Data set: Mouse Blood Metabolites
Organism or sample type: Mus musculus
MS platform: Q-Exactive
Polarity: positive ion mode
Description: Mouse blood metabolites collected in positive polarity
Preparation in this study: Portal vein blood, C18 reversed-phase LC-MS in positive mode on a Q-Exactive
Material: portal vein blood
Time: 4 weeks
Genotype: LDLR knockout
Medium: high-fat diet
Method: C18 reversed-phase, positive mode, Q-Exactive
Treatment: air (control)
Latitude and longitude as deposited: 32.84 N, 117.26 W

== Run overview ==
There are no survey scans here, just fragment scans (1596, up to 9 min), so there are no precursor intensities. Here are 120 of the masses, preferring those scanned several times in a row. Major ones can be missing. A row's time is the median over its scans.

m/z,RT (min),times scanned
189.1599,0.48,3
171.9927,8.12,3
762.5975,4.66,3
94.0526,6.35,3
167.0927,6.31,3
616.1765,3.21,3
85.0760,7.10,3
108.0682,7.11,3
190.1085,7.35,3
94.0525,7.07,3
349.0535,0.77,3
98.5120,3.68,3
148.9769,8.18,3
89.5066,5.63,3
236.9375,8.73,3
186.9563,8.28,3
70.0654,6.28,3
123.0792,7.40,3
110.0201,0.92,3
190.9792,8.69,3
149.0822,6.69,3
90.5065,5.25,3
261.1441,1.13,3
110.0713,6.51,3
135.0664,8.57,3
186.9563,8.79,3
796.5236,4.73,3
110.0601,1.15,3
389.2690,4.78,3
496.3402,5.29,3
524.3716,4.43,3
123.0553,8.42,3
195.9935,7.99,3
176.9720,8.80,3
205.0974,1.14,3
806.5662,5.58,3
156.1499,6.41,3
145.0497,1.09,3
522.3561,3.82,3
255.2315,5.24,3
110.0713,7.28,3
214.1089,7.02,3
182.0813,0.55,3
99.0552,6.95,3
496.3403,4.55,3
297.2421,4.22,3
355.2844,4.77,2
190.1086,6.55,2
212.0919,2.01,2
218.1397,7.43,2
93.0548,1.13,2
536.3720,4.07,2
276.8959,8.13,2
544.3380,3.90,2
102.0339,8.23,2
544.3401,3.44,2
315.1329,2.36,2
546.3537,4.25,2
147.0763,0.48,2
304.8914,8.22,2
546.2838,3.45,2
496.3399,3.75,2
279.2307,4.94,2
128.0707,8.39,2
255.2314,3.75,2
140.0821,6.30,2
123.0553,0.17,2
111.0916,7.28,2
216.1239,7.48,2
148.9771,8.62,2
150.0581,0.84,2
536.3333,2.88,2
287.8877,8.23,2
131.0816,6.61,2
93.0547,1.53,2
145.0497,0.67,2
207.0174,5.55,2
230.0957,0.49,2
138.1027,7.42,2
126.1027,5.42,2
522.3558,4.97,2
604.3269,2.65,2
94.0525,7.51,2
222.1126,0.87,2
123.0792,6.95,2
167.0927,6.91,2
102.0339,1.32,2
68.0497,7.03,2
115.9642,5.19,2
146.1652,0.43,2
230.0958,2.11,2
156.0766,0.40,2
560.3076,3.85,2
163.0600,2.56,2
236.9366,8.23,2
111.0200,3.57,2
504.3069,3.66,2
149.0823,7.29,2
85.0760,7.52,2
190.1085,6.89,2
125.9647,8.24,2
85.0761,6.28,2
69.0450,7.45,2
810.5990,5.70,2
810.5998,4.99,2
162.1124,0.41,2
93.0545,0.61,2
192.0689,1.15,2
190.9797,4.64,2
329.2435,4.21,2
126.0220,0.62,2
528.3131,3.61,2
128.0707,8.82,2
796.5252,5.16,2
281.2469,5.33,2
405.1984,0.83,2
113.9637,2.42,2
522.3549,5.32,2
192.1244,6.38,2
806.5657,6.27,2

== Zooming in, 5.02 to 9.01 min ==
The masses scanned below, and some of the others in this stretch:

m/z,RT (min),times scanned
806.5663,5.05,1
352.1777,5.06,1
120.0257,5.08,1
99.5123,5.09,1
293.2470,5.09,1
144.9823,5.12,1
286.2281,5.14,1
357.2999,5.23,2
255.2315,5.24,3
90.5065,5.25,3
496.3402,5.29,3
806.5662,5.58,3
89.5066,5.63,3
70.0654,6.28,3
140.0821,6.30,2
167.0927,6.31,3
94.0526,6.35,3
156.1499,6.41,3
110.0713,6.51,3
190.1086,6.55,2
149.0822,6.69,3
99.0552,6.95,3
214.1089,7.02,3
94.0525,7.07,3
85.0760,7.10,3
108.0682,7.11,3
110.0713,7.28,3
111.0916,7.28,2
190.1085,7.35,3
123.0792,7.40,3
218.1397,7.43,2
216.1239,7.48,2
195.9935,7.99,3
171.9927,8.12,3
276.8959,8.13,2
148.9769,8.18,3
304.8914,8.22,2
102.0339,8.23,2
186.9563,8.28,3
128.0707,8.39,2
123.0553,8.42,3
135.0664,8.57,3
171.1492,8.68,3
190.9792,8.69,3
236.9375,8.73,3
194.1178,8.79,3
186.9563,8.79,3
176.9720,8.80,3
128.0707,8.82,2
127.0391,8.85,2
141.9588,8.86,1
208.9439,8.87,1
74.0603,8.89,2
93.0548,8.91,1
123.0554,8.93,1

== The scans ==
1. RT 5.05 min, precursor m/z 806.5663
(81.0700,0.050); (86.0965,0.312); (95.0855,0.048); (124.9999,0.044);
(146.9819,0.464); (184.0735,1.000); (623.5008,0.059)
Tentative composition C44H82NNaO8P+. (p = 0.60).
Assigned peaks: 81.0700 C6H9+ | 86.0965 C5H12N+ | 95.0855 C7H11+ | 146.9819 C2H5NaO4P+

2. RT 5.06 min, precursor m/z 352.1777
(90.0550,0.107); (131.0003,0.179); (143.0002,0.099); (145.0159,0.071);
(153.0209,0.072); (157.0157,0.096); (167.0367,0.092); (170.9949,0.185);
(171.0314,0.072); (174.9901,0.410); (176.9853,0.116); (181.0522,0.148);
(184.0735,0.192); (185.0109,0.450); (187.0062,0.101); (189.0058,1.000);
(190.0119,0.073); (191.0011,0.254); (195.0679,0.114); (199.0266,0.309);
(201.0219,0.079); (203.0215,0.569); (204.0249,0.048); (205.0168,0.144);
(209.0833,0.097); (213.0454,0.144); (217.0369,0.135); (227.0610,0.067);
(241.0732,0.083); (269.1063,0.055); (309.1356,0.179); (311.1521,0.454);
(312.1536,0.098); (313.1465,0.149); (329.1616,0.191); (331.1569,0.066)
Reads as metal adduct ion. (p = 0.76)

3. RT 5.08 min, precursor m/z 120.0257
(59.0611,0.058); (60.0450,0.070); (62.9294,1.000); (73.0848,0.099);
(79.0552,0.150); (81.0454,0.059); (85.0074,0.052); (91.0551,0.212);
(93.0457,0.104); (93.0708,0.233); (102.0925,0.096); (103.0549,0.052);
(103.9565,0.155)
Not annotated.

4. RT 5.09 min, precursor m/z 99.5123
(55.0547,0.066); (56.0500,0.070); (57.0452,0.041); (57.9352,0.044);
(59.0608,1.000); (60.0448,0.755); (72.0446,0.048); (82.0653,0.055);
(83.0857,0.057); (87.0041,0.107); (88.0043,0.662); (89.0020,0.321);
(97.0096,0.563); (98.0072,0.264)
No confident match or formula.

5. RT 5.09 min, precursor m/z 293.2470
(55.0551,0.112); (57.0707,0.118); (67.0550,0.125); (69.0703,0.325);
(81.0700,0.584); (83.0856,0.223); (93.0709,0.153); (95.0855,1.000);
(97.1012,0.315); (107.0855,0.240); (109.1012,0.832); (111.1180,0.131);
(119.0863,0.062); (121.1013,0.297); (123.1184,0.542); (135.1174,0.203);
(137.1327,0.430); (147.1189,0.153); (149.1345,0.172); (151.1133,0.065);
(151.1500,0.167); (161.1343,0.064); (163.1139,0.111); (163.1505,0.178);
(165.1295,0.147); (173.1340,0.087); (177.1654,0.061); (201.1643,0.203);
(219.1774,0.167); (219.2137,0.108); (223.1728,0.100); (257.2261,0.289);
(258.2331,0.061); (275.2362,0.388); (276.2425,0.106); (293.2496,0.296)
Likely formula C19H32O2 ([M+H]+, ion C19H33O2+). (p = 0.86).
Assigned peaks: 55.0551 C4H7+ | 57.0707 C4H9+ | 67.0550 C5H7+ | 69.0703 C5H9+ | 81.0700 C6H9+ | 83.0856 C6H11+ | 93.0709 C7H9+ | 95.0855 C7H11+ | 97.1012 C7H13+ | 107.0855 C8H11+ | 109.1012 C8H13+ | 111.1180 C8H15+ | 119.0863 C9H11+ | 121.1013 C9H13+ | 135.1174 C10H15+ | 137.1327 C10H17+ | 257.2261 C19H29+ | 275.2362 C19H31O+ | 293.2496 C19H33O2+ (precursor)

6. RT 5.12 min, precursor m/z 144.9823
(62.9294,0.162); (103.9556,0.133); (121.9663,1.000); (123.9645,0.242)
Reads as inorganic or metal-containing ion. (p = 0.80)

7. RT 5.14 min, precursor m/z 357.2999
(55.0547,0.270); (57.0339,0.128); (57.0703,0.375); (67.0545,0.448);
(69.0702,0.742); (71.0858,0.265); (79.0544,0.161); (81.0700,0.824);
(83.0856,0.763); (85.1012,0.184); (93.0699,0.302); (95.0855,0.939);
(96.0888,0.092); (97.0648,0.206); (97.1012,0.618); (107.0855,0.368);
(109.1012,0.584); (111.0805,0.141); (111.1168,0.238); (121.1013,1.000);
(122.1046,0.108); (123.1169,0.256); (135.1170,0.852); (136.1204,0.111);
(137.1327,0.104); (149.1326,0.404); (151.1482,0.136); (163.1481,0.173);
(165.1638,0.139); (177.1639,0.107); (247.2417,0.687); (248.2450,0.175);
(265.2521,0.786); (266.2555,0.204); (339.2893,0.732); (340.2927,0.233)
Tentatively the lipid MG 18:1 (C21H40O4, [M+H]+). (p = 0.50).
Assigned peaks: 55.0547 C4H7+ | 57.0339 C3H5O+ | 57.0703 C4H9+ | 67.0545 C5H7+ | 69.0702 C5H9+ | 71.0858 C5H11+ | 79.0544 C6H7+ | 81.0700 C6H9+ | 83.0856 C6H11+ | 85.1012 C6H13+ | 93.0699 C7H9+ | 95.0855 C7H11+ | 97.0648 C6H9O+ | 97.1012 C7H13+ | 107.0855 C8H11+ | 109.1012 C8H13+ | 111.0805 C7H11O+ | 111.1168 C8H15+ | 121.1013 C9H13+ | 123.1169 C9H15+ | 135.1170 C10H15+ | 137.1327 C10H17+ | 149.1326 C11H17+ | 151.1482 C11H19+ | 163.1481 C12H19+ | 165.1638 C12H21+ | 177.1639 C13H21+ | 247.2417 C18H31+ | 265.2521 C18H33O+ | 339.2893 C21H39O3+

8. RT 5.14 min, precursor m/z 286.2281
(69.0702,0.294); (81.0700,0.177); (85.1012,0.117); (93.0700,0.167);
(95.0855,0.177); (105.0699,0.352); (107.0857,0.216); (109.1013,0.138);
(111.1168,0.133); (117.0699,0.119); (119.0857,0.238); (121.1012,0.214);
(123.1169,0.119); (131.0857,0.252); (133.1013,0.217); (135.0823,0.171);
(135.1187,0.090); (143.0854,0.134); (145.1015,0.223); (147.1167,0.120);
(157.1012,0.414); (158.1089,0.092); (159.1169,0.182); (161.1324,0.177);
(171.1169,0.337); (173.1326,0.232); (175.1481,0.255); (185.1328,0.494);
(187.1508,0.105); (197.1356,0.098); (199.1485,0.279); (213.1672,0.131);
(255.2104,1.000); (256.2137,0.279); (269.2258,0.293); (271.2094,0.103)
Low-mass fragments fit 173.1326 C13H17+, 171.1169 C13H15+, 161.1324 C12H17+, 159.1169 C12H15+, 157.1012 C12H13+, 147.1167 C11H15+, 145.1015 C11H13+, 143.0854 C11H11+, 133.1013 C10H13+, 131.0857 C10H11+, 123.1169 C9H15+, 121.1012 C9H13+, 119.0857 C9H11+, 117.0699 C9H9+, 111.1168 C8H15+, 109.1013 C8H13+, 107.0857 C8H11+, 105.0699 C8H9+, 95.0855 C7H11+, 93.0700 C7H9+, 85.1012 C6H13+, 81.0700 C6H9+, 69.0702 C5H9+.

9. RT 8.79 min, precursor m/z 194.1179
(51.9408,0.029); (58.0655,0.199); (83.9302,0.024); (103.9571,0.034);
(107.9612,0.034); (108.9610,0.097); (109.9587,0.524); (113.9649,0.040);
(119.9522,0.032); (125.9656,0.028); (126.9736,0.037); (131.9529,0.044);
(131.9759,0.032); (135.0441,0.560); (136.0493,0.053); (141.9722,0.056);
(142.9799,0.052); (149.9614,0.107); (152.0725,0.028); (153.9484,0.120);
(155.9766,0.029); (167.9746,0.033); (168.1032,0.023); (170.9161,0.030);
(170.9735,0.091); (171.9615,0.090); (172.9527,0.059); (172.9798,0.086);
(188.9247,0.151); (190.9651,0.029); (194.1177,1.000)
Tentative composition C11H16NO2+.

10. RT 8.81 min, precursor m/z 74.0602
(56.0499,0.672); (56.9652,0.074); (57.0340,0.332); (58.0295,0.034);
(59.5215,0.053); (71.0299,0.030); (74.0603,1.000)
Likely formula C3H7NO ([M+H]+, ion C3H8NO+). (p = 0.99).
Assigned peaks: 56.0499 C3H6N+ | 57.0340 C3H5O+ | 58.0295 C2H4NO+ | 74.0603 C3H8NO+ (precursor)
Ranked candidates for C3H7NO [M+H]+: Aminoacetone, CC(=O)CN: 26% | Propanamide, CCC(N)=O: 4% | 3-Aminopropanal, NCCC=O: 3% | other: 67%

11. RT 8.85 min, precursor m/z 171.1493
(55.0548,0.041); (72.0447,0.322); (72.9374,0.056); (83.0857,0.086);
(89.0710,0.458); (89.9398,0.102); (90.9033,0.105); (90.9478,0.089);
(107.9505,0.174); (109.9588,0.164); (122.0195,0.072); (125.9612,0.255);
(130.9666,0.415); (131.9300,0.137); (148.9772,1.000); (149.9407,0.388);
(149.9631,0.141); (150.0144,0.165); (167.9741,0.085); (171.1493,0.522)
Tentative composition C9H19N2O+. This scan alone may not settle the call. Much of the strong signal is not assigned to this ion.

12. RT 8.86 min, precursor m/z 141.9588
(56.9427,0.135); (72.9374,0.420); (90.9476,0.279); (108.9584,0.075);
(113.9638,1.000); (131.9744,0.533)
Reads as inorganic or metal-containing ion. (p = 0.80)

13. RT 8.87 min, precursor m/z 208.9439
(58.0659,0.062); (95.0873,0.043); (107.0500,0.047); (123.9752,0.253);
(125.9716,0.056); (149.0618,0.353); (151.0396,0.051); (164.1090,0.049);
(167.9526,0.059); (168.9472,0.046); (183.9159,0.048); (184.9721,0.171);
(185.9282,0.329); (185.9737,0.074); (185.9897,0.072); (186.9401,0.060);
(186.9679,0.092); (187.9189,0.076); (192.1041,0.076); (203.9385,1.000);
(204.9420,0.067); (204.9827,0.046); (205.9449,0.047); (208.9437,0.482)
Reads as inorganic or metal-containing ion. (p = 0.80)

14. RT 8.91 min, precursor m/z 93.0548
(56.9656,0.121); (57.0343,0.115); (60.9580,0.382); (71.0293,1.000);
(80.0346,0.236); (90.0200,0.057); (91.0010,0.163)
The ion is C3H9O3+. Much of the strong signal is not assigned to this ion.

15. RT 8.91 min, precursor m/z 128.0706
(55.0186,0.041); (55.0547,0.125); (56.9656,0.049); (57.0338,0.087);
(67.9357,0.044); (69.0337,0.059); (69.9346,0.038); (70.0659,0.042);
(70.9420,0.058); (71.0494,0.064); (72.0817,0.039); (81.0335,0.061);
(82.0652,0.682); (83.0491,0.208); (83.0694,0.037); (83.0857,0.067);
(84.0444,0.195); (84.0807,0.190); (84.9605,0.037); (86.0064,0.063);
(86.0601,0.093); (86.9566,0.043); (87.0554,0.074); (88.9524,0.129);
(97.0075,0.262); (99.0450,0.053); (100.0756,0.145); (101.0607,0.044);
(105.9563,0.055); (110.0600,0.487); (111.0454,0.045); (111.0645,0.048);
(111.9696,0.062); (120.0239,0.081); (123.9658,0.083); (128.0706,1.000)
Likely formula C6H9NO2 ([M+H]+, ion C6H10NO2+). (p = 0.78).
Assigned peaks: 55.0186 C3H3O+ | 55.0547 C4H7+ | 57.0338 C3H5O+ | 69.0337 C4H5O+ | 70.0659 C4H8N+ | 71.0494 C4H7O+ | 72.0817 C4H10N+ | 81.0335 C5H5O+ | 82.0652 C5H8N+ | 83.0491 C5H7O+ | 84.0444 C4H6NO+ | 84.0807 C5H10N+ | 86.0601 C4H8NO+ | 99.0450 C5H7O2+ | 100.0756 C5H10NO+ | 101.0607 C5H9O2+ | 110.0600 C6H8NO+ | 128.0706 C6H10NO2+ (precursor)
Ranked candidates for C6H9NO2 [M+H]+: 8-oxa-3-azabicyclo[5.1.0]octan-2-one, O=C1NCCCC2OC12: 21% | 2-azabicyclo[3.1.0]hexane-5-carboxylic acid, O=C(O)C12CCNC1C2: 4% | 8,9-dioxa-3-azatricyclo[4.2.1.02,4]nonane, C1OC2OC1CC1NC12: 3% | other: 72%

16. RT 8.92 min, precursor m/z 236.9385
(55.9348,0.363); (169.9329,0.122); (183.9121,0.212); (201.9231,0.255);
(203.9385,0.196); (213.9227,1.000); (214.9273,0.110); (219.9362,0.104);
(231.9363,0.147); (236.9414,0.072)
Reads as inorganic or metal-containing ion. (p = 0.80)

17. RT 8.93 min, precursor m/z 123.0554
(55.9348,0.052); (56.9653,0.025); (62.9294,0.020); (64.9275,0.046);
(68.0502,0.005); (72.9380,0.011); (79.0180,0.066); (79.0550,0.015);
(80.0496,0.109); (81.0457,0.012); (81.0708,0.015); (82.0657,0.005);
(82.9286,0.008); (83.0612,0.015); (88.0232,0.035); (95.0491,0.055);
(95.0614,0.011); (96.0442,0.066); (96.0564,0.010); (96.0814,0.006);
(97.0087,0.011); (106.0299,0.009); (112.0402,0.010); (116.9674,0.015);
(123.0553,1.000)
Likely formula C6H6N2O ([M+H]+, ion C6H7N2O+).

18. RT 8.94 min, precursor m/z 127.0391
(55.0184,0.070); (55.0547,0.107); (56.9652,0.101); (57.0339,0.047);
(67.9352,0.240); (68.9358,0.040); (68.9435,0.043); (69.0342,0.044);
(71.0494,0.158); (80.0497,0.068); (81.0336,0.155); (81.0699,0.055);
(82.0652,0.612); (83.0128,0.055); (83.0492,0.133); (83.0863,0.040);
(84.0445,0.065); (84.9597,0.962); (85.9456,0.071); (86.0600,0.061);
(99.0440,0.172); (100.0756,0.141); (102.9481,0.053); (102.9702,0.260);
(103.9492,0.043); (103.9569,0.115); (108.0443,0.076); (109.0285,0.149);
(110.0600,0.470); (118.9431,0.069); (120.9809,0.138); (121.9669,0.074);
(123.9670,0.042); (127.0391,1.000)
Tentative composition C6H7O3+. Much of the strong signal is not assigned to this ion.

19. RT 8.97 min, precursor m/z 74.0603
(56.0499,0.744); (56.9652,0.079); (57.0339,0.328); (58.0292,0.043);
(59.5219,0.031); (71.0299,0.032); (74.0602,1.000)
Likely formula C3H7NO ([M+H]+, ion C3H8NO+). (p = 0.73).
Assigned peaks: 56.0499 C3H6N+ | 57.0339 C3H5O+ | 58.0292 C2H4NO+ | 74.0602 C3H8NO+ (precursor)
Ranked candidates for C3H7NO [M+H]+: Propanamide, CCC(N)=O: 16% | Aminoacetone, CC(=O)CN: 12% | N-Methylacetamide, CNC(C)=O: 9% | Acetone oxime, CC(C)=NO: 6% | 3-Aminopropanal, NCCC=O: 4% | other: 53%

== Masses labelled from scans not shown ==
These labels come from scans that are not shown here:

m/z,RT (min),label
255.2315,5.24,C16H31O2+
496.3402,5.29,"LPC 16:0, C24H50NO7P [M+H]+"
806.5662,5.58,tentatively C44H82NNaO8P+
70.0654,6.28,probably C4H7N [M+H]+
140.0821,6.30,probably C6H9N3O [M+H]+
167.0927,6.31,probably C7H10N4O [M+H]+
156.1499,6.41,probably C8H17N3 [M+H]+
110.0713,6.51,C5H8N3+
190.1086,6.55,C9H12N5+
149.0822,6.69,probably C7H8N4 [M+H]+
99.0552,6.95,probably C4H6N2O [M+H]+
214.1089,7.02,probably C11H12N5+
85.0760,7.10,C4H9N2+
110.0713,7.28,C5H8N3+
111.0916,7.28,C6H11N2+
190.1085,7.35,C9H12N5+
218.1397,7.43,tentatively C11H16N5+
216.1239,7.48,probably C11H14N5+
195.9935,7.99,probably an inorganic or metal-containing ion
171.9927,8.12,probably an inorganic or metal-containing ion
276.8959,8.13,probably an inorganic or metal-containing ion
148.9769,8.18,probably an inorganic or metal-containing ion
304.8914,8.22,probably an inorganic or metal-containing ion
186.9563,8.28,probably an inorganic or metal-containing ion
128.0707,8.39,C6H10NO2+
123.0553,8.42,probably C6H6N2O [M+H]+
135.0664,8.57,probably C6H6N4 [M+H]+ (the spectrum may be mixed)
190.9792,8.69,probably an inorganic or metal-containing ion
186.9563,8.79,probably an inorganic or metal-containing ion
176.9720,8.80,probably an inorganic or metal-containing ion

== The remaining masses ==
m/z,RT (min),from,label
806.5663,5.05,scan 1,tentatively C44H82NNaO8P+
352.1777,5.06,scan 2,probably a metal adduct ion
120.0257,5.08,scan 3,no label
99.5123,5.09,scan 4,no label
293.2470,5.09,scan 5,probably C19H32O2 [M+H]+
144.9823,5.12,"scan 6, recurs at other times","probably an inorganic or metal-containing ion (perhaps background, or a peak's tail)"
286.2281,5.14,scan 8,no label
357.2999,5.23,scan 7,"tentatively MG 18:1, C21H40O4 [M+H]+"
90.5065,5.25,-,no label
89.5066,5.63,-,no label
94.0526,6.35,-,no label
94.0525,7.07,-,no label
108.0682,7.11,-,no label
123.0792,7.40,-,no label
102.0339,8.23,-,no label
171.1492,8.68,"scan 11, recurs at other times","tentatively C9H19N2O+ (the spectrum may be mixed) (perhaps background, or a peak's tail)"
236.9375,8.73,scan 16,probably an inorganic or metal-containing ion
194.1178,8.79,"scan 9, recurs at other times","tentatively C11H16NO2+ (perhaps background, or a peak's tail)"
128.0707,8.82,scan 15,probably C6H9NO2 [M+H]+
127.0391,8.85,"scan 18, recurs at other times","tentatively C6H7O3+ (the spectrum may be mixed) (perhaps background, or a peak's tail)"
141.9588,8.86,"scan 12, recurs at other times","probably an inorganic or metal-containing ion (perhaps background, or a peak's tail)"
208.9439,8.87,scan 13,probably an inorganic or metal-containing ion
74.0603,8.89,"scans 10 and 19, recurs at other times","probably C3H7NO [M+H]+ (perhaps background, or a peak's tail)"
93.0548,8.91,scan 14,probably C3H9O3+ (the spectrum may be mixed)
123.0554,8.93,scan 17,probably C6H6N2O [M+H]+